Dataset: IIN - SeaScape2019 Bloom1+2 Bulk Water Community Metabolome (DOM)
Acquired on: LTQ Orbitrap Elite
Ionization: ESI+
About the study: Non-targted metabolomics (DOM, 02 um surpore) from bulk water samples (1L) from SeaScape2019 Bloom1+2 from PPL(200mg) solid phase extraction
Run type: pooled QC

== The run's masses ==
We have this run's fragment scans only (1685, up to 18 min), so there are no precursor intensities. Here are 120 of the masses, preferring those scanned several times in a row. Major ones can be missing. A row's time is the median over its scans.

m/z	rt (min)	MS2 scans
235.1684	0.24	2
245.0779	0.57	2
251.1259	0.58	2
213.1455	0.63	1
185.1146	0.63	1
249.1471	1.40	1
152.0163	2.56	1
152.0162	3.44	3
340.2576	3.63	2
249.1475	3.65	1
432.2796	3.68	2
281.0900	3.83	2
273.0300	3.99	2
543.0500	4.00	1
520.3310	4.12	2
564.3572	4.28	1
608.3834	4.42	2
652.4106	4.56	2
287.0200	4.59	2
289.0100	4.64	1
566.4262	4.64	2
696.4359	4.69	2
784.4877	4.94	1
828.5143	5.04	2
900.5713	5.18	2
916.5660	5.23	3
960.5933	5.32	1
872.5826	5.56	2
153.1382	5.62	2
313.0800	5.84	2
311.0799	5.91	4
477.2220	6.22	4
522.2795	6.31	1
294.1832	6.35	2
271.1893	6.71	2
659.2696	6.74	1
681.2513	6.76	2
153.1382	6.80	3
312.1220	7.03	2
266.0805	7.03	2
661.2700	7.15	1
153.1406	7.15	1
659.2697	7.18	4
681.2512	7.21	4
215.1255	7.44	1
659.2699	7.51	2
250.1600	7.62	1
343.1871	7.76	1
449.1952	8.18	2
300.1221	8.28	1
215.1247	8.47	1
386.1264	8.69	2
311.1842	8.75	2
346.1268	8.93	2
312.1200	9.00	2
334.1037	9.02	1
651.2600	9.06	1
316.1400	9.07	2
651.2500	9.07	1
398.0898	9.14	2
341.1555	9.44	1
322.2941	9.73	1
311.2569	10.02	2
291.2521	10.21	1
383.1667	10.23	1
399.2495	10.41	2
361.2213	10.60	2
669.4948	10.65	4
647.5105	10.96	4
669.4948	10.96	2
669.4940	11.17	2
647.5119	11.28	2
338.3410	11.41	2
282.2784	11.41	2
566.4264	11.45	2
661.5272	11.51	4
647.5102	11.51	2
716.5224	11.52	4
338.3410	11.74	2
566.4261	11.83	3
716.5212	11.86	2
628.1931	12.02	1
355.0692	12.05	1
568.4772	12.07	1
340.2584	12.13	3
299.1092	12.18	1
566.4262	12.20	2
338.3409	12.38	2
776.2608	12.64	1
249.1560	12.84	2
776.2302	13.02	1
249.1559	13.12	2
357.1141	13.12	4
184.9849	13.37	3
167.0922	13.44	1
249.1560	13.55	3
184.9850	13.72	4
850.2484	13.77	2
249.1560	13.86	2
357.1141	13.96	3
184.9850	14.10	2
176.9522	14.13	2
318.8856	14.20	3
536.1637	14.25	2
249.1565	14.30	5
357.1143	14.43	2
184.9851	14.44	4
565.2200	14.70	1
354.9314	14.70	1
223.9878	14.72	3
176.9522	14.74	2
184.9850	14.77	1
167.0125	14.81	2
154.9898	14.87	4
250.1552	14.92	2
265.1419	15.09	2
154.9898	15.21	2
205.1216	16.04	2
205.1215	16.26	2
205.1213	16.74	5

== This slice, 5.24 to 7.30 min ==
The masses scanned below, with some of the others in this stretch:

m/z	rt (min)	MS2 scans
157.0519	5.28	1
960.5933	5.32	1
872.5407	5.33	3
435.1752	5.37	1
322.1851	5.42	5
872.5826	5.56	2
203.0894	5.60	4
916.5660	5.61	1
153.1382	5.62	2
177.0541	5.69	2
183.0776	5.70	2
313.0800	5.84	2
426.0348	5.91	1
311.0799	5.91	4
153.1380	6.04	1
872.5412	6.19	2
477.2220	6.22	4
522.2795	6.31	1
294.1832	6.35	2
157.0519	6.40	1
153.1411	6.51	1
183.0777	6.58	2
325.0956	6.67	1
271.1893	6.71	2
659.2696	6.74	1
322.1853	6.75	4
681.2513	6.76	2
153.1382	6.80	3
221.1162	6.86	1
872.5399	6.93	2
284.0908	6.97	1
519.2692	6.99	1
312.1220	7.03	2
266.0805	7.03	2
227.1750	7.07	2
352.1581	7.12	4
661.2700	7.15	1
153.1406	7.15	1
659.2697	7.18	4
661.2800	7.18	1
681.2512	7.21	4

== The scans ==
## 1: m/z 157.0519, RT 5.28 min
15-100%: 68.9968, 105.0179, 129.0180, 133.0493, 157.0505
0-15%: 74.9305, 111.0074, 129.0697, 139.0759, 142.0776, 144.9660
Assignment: Unknown.

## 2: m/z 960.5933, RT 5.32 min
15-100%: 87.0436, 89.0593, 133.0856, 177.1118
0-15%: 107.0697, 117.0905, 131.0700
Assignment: [M+NH4]+ of C42H86O22, probably OCCOCCOCCOCCOCCOCCOCCOCCOCCOCCOCCOCCOCCOCCOCCOCCOCCOCCOCCOCCOCCO.
Candidates for C42H86O22 [M+NH4]+, with the chance of each: OCCOCCOCCOCCOCCOCCOCCOCCOCCOCCOCCOCCOCCOCCOCCOCCOCCOCCOCCOCCOCCO (77%) | other (23%)

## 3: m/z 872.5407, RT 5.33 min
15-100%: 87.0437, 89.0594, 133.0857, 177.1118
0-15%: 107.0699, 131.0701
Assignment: [M+NH4]+ of C38H78O20, probably OCCOCCOCCOCCOCCOCCOCCOCCOCCOCCOCCOCCOCCOCCOCCOCCOCCOCCOCCO.
Candidates for C38H78O20 [M+NH4]+, with the chance of each: OCCOCCOCCOCCOCCOCCOCCOCCOCCOCCOCCOCCOCCOCCOCCOCCOCCOCCOCCO (73%) | other (27%)

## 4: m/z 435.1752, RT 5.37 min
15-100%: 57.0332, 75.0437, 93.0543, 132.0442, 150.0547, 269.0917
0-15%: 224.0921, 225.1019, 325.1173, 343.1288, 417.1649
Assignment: C21H27N2O8+; most likely C21H26N2O8 as [M+H]+. No structure assigned.
Candidates for C21H26N2O8 [M+H]+, with the chance of each: O=C(Nc1ccc(Cc2ccc(NC(=O)OCC(O)CO)cc2)cc1)OCC(O)CO (in silico) (20%) | O=C(Nc1ccc(Cc2ccc(NC(=O)OC(CO)CO)cc2)cc1)OC(CO)CO (3%) | other (77%)

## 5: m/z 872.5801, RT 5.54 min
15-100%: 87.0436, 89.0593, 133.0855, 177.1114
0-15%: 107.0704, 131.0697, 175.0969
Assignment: Low-mass fragments fit 89.0593 C4H9O2+, 87.0436 C4H7O2+.

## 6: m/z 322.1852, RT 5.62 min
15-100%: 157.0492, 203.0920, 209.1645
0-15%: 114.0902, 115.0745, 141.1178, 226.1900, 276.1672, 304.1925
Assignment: Ion formula probably C14H28NO7+. The call may need more than this one scan.

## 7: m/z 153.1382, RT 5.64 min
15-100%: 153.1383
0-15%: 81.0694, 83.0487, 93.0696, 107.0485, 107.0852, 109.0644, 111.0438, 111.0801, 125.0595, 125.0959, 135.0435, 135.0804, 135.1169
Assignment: Ion formula probably C9H17N2+. The call may need more than this one scan.

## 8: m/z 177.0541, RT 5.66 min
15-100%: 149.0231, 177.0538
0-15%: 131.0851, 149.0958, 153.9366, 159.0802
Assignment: Ion formula probably C10H9O3+.
Candidates for C10H10O4 [M+H-H2O]+, with the chance of each: Monoethyl phthalate, CCOC(=O)c1ccccc1C(=O)O (12%) | other (88%)

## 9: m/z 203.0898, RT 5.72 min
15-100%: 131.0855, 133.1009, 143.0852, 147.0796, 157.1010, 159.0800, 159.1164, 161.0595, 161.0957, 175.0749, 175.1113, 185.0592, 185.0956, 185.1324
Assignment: Low-mass fragments fit 157.1010 C12H13+, 143.0852 C11H11+, 133.1009 C10H13+, 131.0855 C10H11+.

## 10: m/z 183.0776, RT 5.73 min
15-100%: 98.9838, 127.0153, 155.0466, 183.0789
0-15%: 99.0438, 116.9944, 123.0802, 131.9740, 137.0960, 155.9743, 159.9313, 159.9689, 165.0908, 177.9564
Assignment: Ion formula probably C6H16O4P+. The call may need more than this one scan.
Candidates for C6H15O4P [M+H]+, with the chance of each: Triethyl phosphate, CCOP(=O)(OCC)OCC (53%) | other (47%)

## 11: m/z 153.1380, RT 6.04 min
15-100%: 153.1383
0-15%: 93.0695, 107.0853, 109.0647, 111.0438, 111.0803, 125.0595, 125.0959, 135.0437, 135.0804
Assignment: Ion formula probably C9H17N2+. The call may need more than this one scan.

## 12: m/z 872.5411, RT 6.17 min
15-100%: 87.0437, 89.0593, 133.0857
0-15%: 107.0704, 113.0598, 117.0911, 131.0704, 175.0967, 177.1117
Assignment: [M+NH4]+ of C38H78O20, probably OCCOCCOCCOCCOCCOCCOCCOCCOCCOCCOCCOCCOCCOCCOCCOCCOCCOCCOCCO. Class: Organooxygen compounds.
Candidates for C38H78O20 [M+NH4]+, with the chance of each: OCCOCCOCCOCCOCCOCCOCCOCCOCCOCCOCCOCCOCCOCCOCCOCCOCCOCCOCCO (72%) | other (28%)

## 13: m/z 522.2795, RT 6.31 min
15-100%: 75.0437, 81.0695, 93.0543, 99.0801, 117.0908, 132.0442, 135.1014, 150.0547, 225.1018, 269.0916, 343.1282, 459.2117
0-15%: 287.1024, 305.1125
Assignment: Ranked ion formulas (unconfirmed): C26H40N3O8+ 0.17. Low-mass fragments fit 135.1014 C6H15O3+, 93.0543 C3H9O3+, 81.0695 C6H9+, 75.0437 C3H7O2+.

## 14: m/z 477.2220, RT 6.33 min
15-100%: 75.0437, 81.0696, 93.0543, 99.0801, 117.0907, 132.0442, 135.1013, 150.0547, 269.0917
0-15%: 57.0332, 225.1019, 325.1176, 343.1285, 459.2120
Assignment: C24H33N2O8+; most likely C24H32N2O8 as [M+H]+. No structure assigned.

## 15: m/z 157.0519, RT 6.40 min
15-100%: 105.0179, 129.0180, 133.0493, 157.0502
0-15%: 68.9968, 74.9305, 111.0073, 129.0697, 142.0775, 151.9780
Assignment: Unassigned.

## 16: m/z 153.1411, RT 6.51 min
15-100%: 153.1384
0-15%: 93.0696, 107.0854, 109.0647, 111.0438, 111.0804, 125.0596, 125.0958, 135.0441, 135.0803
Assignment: Unassigned.

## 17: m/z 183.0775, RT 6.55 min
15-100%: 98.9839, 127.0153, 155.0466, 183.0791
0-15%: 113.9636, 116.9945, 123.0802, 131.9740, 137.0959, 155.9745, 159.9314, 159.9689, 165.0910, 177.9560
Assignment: [M+H]+ of C6H15O4P; best candidate, uncertain: Triethyl phosphate, CCOP(=O)(OCC)OCC. The call may need more than this one scan.
Candidates for C6H15O4P [M+H]+, with the chance of each: Triethyl phosphate, CCOP(=O)(OCC)OCC (64%) | other (36%)

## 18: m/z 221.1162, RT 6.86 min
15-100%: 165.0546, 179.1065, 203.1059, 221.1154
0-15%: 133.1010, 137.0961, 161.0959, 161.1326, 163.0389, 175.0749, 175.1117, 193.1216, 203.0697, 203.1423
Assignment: Ion formula probably C13H17O3+. The call may need more than this one scan.

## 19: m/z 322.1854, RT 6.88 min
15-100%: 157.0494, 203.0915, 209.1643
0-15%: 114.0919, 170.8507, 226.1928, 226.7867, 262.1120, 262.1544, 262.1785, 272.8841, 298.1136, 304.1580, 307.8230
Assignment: Ion formula probably C14H28NO7+. The call may need more than this one scan.

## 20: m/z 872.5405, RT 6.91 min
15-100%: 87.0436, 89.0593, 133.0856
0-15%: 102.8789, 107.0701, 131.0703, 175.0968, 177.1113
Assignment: [M+NH4]+ of C38H78O20, probably OCCOCCOCCOCCOCCOCCOCCOCCOCCOCCOCCOCCOCCOCCOCCOCCOCCOCCOCCO.
Candidates for C38H78O20 [M+NH4]+, with the chance of each: OCCOCCOCCOCCOCCOCCOCCOCCOCCOCCOCCOCCOCCOCCOCCOCCOCCOCCOCCO (72%) | other (28%)

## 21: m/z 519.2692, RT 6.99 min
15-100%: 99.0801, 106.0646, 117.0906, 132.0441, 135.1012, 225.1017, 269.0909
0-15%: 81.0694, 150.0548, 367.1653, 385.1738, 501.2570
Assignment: Ranked ion formulas (unconfirmed): C27H39N2O8+ 0.36. Low-mass fragments fit 135.1012 C6H15O3+, 106.0646 C7H8N+, 81.0694 C6H9+.

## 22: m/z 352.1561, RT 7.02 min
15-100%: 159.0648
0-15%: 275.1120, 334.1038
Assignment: [M+NH4]+ of C14H22O9; a weak lead is [2-acetyloxy-3-(2,3-diacetyloxypropoxy)propyl] acetate, CC(=O)OCC(COCC(COC(C)=O)OC(C)=O)OC(C)=O or something close to it.
Candidates for C14H22O9 [M+NH4]+, with the chance of each: [2-acetyloxy-3-(2,3-diacetyloxypropoxy)propyl] acetate, CC(=O)OCC(COCC(COC(C)=O)OC(C)=O)OC(C)=O (27%) | CC(=O)OCC(COC(C)=O)OC(COC(C)=O)COC(C)=O (13%) | CC(=O)OCC(COC(C)=O)OCC(COC(C)=O)OC(C)=O (9%) | other (51%)

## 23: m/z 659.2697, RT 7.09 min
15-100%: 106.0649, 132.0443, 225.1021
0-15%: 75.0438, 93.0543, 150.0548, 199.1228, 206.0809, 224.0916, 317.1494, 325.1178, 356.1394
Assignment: C35H39N4O9+; most likely C35H38N4O9 as [M+H]+. No structure assigned. Class: Benzene and substituted derivatives.
Candidates for C35H38N4O9 [M+H]+, with the chance of each: O=C(Nc1ccc(Cc2ccc(NC(=O)OCC(O)CO)cc2)cc1)Nc1ccc(Cc2ccc(NC(=O)OCC(O)CO)cc2)cc1 (in silico) (20%) | other (80%)

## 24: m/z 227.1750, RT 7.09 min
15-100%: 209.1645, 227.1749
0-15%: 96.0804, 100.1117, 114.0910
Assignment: C12H23N2O2+; most likely C12H22N2O2 as [M+H]+. No structure assigned.
Candidates for C12H22N2O2 [M+H]+, with the chance of each: 1,8-diazacyclotetradeca-7,14-diene-7,14-diol, OC1=NCCCCCC(O)=NCCCCC1 (41%) | 1,8-diazacyclotetradecane-2,7-dione, O=C1CCCCC(=O)NCCCCCCN1 (11%) | 6-(3,4,5,6-tetrahydro-2H-azepin-7-ylamino)hexanoic acid, O=C(O)CCCCCNC1=NCCCCC1 (6%) | other (42%)

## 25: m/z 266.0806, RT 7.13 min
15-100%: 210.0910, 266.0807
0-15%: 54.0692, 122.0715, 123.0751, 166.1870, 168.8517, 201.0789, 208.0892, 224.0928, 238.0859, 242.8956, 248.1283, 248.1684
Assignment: Ion formula probably C16H12NO3+. This scan alone may not settle the call.

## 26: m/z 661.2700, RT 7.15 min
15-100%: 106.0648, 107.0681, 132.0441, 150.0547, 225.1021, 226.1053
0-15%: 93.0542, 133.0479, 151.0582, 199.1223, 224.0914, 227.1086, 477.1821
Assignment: Low-mass fragments fit 106.0648 C7H8N+, 93.0542 C3H9O3+.

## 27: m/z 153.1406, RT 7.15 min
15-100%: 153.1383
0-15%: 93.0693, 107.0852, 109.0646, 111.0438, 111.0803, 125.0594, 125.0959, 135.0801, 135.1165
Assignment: Unknown.

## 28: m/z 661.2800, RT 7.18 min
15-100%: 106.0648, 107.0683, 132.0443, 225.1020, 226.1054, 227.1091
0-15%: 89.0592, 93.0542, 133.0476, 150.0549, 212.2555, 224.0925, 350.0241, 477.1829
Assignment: Low-mass fragments fit 106.0648 C7H8N+, 93.0542 C3H9O3+, 89.0592 C4H9O2+.

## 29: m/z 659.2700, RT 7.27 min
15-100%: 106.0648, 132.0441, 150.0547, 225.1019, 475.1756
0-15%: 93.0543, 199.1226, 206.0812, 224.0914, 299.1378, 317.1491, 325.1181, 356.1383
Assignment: C35H39N4O9+; most likely C35H38N4O9 as [M+H]+. No structure assigned.
Candidates for C35H38N4O9 [M+H]+, with the chance of each: O=C(Nc1ccc(Cc2ccc(NC(=O)OCC(O)CO)cc2)cc1)Nc1ccc(Cc2ccc(NC(=O)OCC(O)CO)cc2)cc1 (in silico) (20%) | other (80%)

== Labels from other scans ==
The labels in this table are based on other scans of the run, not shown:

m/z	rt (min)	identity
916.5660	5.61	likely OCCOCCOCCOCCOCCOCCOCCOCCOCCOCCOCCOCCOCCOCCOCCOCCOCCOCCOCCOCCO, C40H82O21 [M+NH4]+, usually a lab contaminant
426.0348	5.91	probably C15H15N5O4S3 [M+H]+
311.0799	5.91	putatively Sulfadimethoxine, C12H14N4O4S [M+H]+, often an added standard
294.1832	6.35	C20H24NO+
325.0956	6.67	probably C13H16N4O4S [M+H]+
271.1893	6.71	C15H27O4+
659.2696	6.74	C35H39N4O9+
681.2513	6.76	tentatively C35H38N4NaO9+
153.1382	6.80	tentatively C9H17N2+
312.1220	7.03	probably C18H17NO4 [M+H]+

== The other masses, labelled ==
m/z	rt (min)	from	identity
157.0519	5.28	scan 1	unknown
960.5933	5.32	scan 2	likely OCCOCCOCCOCCOCCOCCOCCOCCOCCOCCOCCOCCOCCOCCOCCOCCOCCOCCOCCOCCOCCO, C42H86O22 [M+NH4]+, usually a lab contaminant
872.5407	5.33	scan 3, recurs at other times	likely OCCOCCOCCOCCOCCOCCOCCOCCOCCOCCOCCOCCOCCOCCOCCOCCOCCOCCOCCO, C38H78O20 [M+NH4]+, usually a lab contaminant (perhaps background, or a peak's tail)
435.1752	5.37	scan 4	probably C21H26N2O8 [M+H]+
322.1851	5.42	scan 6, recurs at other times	tentatively C14H28NO7+ (perhaps background, or a peak's tail)
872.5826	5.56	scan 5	unknown
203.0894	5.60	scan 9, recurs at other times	unknown (perhaps background, or a peak's tail)
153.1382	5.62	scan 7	tentatively C9H17N2+
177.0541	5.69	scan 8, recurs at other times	tentatively C10H9O3+ (perhaps background, or a peak's tail)
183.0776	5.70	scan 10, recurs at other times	tentatively C6H16O4P+ (perhaps background, or a peak's tail)
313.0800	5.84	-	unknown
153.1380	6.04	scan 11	tentatively C9H17N2+
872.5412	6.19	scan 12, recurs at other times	likely OCCOCCOCCOCCOCCOCCOCCOCCOCCOCCOCCOCCOCCOCCOCCOCCOCCOCCOCCO, C38H78O20 [M+NH4]+, usually a lab contaminant (perhaps background, or a peak's tail)
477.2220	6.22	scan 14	probably C24H32N2O8 [M+H]+
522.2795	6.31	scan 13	unknown
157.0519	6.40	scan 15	unknown
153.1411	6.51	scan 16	unknown
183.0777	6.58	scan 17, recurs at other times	tentatively Triethyl phosphate, C6H15O4P [M+H]+, usually a lab contaminant (perhaps background, or a peak's tail)
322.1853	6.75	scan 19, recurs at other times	tentatively C14H28NO7+ (perhaps background, or a peak's tail)
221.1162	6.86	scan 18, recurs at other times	tentatively C13H17O3+ (perhaps background, or a peak's tail)
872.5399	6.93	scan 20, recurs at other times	likely OCCOCCOCCOCCOCCOCCOCCOCCOCCOCCOCCOCCOCCOCCOCCOCCOCCOCCOCCO, C38H78O20 [M+NH4]+, usually a lab contaminant (perhaps background, or a peak's tail)
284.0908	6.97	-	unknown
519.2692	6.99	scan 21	unknown
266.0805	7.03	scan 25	tentatively C16H12NO3+
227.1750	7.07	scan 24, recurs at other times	probably C12H22N2O2 [M+H]+ (perhaps background, or a peak's tail)
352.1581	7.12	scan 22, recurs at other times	tentatively [2-acetyloxy-3-(2,3-diacetyloxypropoxy)propyl] acetate or an isomer, C14H22O9 [M+NH4]+ (perhaps background, or a peak's tail)
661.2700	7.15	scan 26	unknown
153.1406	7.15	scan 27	unknown
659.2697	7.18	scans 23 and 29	probably C35H38N4O9 [M+H]+
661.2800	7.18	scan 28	unknown
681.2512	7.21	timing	probably [M+Na]+ of the molecule that gives 659.2697 (C35H38N4O9)

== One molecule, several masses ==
- At 7.18 min, 2 masses probably come from one molecule, C35H38N4O9: 659.2697 [M+H]+ and 681.2512 [M+Na]+.